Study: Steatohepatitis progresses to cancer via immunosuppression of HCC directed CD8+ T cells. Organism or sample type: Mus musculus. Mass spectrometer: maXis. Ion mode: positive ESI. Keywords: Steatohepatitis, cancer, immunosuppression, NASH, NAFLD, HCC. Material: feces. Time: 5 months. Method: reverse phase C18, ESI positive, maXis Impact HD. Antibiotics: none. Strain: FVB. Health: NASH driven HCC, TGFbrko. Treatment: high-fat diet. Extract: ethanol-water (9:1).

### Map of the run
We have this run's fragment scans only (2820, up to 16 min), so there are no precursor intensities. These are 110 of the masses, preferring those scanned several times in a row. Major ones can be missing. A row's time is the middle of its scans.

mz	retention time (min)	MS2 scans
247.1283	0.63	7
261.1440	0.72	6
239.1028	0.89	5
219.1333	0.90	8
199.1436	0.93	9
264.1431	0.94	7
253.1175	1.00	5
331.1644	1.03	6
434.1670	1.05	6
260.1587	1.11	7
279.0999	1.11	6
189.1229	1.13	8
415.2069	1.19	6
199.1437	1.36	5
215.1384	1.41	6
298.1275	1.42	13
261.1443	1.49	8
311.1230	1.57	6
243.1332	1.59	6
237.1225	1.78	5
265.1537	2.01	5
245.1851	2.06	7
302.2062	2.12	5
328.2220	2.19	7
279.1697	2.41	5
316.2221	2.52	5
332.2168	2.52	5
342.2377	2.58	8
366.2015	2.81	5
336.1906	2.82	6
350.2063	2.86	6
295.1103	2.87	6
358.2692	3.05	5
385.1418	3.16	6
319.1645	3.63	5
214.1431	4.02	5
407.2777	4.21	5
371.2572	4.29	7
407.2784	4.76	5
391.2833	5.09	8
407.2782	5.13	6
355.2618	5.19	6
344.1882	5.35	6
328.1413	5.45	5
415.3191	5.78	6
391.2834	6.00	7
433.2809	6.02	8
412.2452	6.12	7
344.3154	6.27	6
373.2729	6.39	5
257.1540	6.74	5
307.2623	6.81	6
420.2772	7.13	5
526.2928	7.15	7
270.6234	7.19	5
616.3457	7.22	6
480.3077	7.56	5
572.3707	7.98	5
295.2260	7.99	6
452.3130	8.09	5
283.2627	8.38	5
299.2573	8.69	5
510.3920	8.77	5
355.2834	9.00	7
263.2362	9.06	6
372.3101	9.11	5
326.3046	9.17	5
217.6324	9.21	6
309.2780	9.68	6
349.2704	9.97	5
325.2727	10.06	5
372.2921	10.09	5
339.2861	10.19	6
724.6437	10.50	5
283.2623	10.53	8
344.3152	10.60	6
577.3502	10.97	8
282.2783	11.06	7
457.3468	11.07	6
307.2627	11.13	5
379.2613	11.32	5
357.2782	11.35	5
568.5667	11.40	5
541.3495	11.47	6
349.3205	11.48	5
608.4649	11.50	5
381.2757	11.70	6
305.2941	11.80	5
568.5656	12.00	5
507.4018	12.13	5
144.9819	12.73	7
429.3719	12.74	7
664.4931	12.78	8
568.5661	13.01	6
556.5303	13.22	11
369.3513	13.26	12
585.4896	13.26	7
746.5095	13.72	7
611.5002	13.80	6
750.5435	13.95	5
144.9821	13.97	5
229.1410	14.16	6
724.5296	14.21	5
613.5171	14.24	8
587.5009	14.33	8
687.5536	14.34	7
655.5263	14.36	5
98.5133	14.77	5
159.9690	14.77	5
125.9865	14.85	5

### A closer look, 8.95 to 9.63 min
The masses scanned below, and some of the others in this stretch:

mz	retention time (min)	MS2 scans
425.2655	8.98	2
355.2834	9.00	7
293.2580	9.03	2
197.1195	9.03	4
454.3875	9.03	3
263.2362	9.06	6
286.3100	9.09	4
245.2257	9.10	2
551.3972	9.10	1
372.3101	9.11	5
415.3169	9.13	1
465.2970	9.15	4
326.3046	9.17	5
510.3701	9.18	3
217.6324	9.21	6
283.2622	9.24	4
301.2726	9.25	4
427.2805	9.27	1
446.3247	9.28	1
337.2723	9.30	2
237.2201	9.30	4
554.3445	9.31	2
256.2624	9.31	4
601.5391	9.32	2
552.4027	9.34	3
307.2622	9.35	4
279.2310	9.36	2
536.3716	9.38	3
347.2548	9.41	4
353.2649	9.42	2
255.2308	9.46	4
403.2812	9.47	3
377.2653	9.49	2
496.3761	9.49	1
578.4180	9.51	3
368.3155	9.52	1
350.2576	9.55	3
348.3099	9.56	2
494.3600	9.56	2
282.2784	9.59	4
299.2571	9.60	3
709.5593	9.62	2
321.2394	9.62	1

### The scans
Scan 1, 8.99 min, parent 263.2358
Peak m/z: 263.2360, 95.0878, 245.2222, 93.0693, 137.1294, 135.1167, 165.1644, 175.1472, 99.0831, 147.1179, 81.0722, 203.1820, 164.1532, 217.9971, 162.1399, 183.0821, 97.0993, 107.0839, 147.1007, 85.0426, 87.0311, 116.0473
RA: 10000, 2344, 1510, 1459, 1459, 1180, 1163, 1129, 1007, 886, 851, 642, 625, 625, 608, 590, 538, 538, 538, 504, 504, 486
Composition C18H31O+; not identified further. May be an in-source fragment.

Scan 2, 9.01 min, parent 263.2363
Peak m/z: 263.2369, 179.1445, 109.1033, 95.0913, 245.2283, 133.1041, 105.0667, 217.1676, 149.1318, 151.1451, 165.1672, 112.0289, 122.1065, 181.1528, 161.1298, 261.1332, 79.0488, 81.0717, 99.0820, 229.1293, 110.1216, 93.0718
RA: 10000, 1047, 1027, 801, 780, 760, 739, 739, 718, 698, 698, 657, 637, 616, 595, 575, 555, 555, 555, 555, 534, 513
Best ion formula, uncertain: C18H31O+. May be an in-source fragment.

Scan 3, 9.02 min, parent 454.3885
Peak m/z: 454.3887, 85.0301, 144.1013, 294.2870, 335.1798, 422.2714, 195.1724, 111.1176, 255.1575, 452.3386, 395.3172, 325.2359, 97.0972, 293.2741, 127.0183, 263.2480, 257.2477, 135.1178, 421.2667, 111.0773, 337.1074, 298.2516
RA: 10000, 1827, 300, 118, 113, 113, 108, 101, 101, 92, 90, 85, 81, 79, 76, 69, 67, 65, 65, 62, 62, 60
Composition C27H52NO4+; not identified further.

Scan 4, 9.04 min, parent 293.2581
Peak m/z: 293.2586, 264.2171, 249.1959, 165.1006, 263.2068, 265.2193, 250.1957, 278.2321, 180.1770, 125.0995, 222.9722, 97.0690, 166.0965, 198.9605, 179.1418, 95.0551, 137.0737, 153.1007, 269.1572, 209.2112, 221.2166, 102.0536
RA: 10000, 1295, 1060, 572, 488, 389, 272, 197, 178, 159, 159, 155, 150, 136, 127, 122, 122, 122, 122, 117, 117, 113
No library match. No formula scored well.

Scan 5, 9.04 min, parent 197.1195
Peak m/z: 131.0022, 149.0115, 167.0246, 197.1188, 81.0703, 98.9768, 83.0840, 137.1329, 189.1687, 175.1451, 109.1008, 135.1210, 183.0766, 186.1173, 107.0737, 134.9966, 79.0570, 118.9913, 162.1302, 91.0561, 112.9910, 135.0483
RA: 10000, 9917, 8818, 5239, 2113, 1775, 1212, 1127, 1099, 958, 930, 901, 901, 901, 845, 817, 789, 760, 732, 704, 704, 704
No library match. No formula scored well. By mass alone: 137.1329 C10H17+, 81.0703 C6H9+.

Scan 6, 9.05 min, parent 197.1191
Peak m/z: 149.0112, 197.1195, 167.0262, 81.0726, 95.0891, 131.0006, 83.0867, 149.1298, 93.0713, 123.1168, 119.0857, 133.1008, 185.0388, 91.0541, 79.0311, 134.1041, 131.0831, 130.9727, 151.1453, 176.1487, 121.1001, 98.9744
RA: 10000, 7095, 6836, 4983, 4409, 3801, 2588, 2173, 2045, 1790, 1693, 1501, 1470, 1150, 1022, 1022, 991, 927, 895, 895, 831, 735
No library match. No formula scored well. By mass alone: 123.1168 C9H15+, 119.0857 C9H11+.

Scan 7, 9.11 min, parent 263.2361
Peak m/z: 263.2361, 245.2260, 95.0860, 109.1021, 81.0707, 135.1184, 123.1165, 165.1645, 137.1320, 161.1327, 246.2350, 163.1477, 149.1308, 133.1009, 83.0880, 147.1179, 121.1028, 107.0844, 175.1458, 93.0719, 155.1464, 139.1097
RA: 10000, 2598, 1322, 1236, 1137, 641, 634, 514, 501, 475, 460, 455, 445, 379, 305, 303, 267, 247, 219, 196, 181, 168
Composition C18H31O+; not identified further. Likely class: Fatty Acyls. May be an in-source fragment.
Peaks: 263.2361 C18H31O+ (precursor); 246.2350 C18H30+•; 245.2260 C18H29+ loss of H2O; 165.1645 C12H21+ loss of C6H10O; 163.1477 C12H19+; 161.1327 C12H17+; 147.1179 C11H15+; 137.1320 C10H17+; 133.1009 C10H13+; 123.1165 C9H15+; 109.1021 C8H13+; 95.0860 C7H11+; 81.0707 C6H9+

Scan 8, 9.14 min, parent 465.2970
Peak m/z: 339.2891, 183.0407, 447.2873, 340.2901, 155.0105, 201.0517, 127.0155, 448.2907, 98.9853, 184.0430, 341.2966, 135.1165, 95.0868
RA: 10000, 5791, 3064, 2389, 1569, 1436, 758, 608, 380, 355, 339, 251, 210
Likely formula C23H45O7P ([M+H]+, ion C23H46O7P+). Likely class: Glycerophospholipids.
Peaks: 447.2873 C23H44O6P+ loss of H2O; 339.2891 C21H39O3+; 201.0517 C5H14O6P+; 155.0105 C3H8O5P+; 127.0155 C2H8O4P+
Structure candidates for C23H45O7P [M+H]+, most likely first: CCCCCCCCC=CCCCCCCCC(=O)OCC(O)COP(=O)(O)OCC, p=48%; CCCCCCCCC=CCCCCCCCC(=O)OCC(O)COP(=O)(OC)OC, p=19%; something else, p=33%

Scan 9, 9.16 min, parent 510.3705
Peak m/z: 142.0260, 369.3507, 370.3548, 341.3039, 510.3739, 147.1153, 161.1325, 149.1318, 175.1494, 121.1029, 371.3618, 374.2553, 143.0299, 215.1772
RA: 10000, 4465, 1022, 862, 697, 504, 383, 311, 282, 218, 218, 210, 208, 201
Level 3: C29H52NO4P | [M+H]+ | CC(C)CCCC(C)C1CCC2C3CC=C4CC(OP(=O)(O)OCCN)CCC4(C)C3CCC12C or isomer.
Peaks: 510.3739 C29H53NO4P+ (precursor); 369.3507 C27H45+; 175.1494 C13H19+; 161.1325 C12H17+; 142.0260 C2H9NO4P+

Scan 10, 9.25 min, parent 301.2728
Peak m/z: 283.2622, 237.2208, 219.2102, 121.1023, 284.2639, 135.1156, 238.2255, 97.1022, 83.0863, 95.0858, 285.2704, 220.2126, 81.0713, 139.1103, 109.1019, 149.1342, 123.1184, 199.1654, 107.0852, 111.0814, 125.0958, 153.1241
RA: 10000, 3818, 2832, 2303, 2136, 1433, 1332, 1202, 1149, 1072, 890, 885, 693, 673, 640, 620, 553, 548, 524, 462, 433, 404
Likely formula C18H36O3 ([M+H]+, ion C18H37O3+). Likely class: Fatty Acyls.
Peaks: 283.2622 C18H35O2+ loss of H2O; 237.2208 C16H29O+; 219.2102 C16H27+; 125.0958 C8H13O+; 121.1023 C9H13+; 111.0814 C7H11O+; 109.1019 C8H13+; 107.0852 C8H11+; 97.1022 C7H13+; 95.0858 C7H11+; 83.0863 C6H11+

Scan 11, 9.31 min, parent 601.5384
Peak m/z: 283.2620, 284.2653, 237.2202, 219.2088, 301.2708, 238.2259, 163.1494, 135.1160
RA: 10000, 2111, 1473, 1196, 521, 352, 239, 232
Elutes with scan 10, and the two masses fit one molecule, C18H36O3, as [M+H]+ there and [2M+H]+ here. That would make the ion C36H73O6+.

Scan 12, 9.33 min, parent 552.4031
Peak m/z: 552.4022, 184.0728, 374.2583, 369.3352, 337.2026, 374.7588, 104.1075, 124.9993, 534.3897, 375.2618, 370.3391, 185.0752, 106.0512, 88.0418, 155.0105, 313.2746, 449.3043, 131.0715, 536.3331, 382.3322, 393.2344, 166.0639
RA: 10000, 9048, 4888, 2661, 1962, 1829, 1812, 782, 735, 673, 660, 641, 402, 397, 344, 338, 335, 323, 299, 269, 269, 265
[M+H]+ of LPC 20:0, C28H58NO7P (rule-based lipid annotation).
Peaks: 552.4022 C28H59NO7P+ (precursor); 369.3352 C23H45O3+; 184.0728 C5H15NO4P+; 124.9993 C2H6O4P+; 104.1075 C5H14NO+

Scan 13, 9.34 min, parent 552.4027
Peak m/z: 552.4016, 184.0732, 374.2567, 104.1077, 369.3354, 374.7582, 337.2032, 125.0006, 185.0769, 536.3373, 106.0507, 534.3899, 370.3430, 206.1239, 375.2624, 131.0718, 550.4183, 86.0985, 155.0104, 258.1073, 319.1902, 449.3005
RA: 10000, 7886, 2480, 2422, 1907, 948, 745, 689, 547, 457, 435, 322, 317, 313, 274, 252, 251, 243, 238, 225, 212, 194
lysophosphatidylcholine; LPC 20:0; C28H58NO7P; [M+H]+.
Peaks: 552.4016 C28H59NO7P+ (precursor); 369.3354 C23H45O3+; 184.0732 C5H15NO4P+; 125.0006 C2H6O4P+; 106.0507 C3H8NO3+; 104.1077 C5H14NO+

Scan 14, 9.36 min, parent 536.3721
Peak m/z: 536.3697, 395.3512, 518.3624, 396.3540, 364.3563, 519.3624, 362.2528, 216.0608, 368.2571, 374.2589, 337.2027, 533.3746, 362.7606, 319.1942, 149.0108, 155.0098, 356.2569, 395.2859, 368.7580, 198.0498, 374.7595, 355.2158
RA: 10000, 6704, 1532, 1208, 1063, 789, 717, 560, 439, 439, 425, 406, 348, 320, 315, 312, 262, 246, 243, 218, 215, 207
Lipid: LPE 22:1 (C27H54NO7P, [M+H]+).
Peaks: 536.3697 C27H55NO7P+ (precursor); 518.3624 C27H53NO6P+ loss of H2O; 395.3512 C25H47O3+; 368.2571 C17H39NO5P+; 364.3563 C24H46NO+; 155.0098 C3H8O5P+

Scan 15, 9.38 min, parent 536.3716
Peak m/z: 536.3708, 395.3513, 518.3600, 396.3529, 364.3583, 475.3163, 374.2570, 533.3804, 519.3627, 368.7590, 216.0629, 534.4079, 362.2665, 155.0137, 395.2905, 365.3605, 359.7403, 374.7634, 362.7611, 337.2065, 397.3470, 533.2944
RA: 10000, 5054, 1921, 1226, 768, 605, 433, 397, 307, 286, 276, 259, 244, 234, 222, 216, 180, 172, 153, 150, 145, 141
Fragments are those of a lysophosphatidylethanolamine. Mass fits LPE 22:1, C27H54NO7P, as [M+H]+.
Peaks: 536.3708 C27H55NO7P+ (precursor); 518.3600 C27H53NO6P+ loss of H2O; 395.3513 C25H47O3+; 364.3583 C24H46NO+; 216.0629 C5H15NO6P+

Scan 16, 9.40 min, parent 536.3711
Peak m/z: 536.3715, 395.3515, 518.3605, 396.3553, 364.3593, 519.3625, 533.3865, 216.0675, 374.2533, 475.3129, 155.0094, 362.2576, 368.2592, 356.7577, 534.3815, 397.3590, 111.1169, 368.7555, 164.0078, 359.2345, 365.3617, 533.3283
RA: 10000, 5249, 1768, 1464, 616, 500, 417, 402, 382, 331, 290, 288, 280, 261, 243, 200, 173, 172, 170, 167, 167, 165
LPE 22:1, C27H54NO7P, [M+H]+; lysophosphatidylethanolamine by its class-specific fragments.
Peaks: 536.3715 C27H55NO7P+ (precursor); 518.3605 C27H53NO6P+ loss of H2O; 395.3515 C25H47O3+; 364.3593 C24H46NO+

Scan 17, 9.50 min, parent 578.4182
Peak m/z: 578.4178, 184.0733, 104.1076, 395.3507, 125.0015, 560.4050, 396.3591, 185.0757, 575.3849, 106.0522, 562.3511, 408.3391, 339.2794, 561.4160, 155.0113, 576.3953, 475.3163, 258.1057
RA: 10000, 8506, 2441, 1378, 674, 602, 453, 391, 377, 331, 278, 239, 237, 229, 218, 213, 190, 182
Lipid: LPC 22:1 (C30H60NO7P, [M+H]+). The chain is known only by its carbons and double bonds.
Peaks: 578.4178 C30H61NO7P+ (precursor); 395.3507 C25H47O3+; 184.0733 C5H15NO4P+; 104.1076 C5H14NO+

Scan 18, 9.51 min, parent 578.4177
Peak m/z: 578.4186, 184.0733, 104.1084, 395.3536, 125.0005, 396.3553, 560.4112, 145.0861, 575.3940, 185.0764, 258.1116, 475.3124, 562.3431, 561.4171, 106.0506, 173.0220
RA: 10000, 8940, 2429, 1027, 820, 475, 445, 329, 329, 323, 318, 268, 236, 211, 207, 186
lysophosphatidylcholine; LPC 22:1; C30H60NO7P; [M+H]+.
Peaks: 560.4112 C30H59NO6P+ loss of H2O; 395.3536 C25H47O3+; 184.0733 C5H15NO4P+; 125.0005 C2H6O4P+

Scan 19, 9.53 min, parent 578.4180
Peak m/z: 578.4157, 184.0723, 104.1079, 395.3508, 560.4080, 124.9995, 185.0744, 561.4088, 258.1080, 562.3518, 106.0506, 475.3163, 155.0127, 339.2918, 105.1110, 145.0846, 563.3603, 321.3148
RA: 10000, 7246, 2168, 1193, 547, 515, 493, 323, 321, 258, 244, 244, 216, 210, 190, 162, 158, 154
[M+H]+ of LPC 22:1, C30H60NO7P (rule-based lipid annotation).
Peaks: 578.4157 C30H61NO7P+ (precursor); 560.4080 C30H59NO6P+ loss of H2O; 395.3508 C25H47O3+; 124.9995 C2H6O4P+; 104.1079 C5H14NO+

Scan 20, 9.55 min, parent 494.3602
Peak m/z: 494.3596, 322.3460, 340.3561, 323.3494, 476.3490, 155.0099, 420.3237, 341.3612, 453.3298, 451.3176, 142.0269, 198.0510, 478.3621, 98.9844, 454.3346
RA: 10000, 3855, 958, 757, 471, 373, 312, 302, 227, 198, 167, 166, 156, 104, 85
[M+H]+ of LPE O-20:1, C25H52NO6P; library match, given at the level the spectrum supports. Belongs to ether lysophosphatidylethanolamine.
Peaks: 494.3596 C25H53NO6P+ (precursor); 476.3490 C25H51NO5P+ loss of H2O; 420.3237 C22H47NO4P+ loss of C3H6O2; 322.3460 C22H44N+; 155.0099 C3H8O5P+

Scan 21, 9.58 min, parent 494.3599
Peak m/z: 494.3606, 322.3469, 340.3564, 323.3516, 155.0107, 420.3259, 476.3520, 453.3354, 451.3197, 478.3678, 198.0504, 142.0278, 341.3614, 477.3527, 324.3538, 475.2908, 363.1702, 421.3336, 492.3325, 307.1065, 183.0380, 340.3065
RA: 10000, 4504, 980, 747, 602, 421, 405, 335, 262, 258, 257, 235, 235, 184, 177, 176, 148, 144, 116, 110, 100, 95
Level 3: C25H52NO6P | [M+H]+ | LPE O-20:1 or isomer. Compound class: ether lysophosphatidylethanolamine.
Peaks: 494.3606 C25H53NO6P+ (precursor); 476.3520 C25H51NO5P+ loss of H2O; 420.3259 C22H47NO4P+ loss of C3H6O2; 340.3564 C22H46NO+; 322.3469 C22H44N+; 155.0107 C3H8O5P+

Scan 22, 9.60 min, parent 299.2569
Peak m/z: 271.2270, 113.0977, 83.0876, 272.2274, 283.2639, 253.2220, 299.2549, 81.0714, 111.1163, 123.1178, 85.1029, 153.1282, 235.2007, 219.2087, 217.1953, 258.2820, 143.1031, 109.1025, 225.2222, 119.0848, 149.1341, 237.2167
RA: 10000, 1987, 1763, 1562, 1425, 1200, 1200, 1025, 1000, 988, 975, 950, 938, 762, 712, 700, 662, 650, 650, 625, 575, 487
Composition C18H35O3+; not identified further.
Peaks: 271.2270 C16H31O3+ loss of C2H4; 225.2222 C15H29O+ loss of C3H6O2; 217.1953 C16H25+; 153.1282 C10H17O+; 123.1178 C9H15+; 119.0848 C9H11+; 111.1163 C8H15+
Structure candidates for C18H34O3 [M+H]+, most likely first: 12-Oxooctadecanoic acid, CCCCCCC(=O)CCCCCCCCCCC(=O)O, p=25%; 10-Oxooctadecanoic acid, CCCCCCCCC(=O)CCCCCCCCC(=O)O, p=5%; 13-oxo-octadecanoic acid, CCCCCC(=O)CCCCCCCCCCCC(=O)O, p=4%; something else, p=66%

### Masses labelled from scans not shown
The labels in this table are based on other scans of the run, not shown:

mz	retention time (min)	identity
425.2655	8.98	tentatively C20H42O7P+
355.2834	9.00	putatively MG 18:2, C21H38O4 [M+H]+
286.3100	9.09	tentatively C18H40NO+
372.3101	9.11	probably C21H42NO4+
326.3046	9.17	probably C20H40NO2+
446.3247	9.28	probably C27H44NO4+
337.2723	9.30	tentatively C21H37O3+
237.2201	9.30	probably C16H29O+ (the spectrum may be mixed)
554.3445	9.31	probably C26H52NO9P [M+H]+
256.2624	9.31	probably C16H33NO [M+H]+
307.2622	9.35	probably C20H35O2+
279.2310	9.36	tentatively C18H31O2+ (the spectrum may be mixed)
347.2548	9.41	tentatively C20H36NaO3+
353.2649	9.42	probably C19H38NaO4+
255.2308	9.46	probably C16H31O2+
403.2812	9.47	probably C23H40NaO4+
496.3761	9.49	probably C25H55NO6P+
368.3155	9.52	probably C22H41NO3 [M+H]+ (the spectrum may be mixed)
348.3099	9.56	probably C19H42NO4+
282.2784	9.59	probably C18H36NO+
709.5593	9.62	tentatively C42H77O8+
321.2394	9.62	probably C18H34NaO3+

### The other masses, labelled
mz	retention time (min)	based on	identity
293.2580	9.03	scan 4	unassigned
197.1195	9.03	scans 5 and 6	unassigned
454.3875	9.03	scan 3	probably C27H52NO4+
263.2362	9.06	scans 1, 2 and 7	probably C18H31O+
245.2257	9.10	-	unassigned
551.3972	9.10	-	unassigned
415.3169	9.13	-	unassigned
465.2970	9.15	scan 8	probably C23H45O7P [M+H]+
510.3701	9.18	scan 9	tentatively CC(C)CCCC(C)C1CCC2C3CC=C4CC(OP(=O)(O)OCCN)CCC4(C)C3CCC12C or an isomer, C29H52NO4P [M+H]+
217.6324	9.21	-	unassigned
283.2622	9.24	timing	probably [M+H-H2O]+ of the molecule that gives 301.2726 (C18H36O3)
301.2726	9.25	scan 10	probably C18H36O3 [M+H]+
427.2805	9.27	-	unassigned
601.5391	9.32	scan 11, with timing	probably [2M+H]+ of the molecule that gives 301.2726 (C18H36O3)
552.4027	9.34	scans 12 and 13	LPC 20:0, C28H58NO7P [M+H]+
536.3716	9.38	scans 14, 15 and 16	LPE 22:1, C27H54NO7P [M+H]+
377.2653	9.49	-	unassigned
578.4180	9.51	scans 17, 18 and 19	LPC 22:1, C30H60NO7P [M+H]+
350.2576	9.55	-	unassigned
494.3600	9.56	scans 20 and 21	putatively LPE O-20:1, C25H52NO6P [M+H]+
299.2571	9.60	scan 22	C18H35O3+

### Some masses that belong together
- At 9.25 min, 3 masses probably come from one molecule, C18H36O3: 301.2726 [M+H]+, 283.2622 [M+H-H2O]+ and 601.5391 [2M+H]+.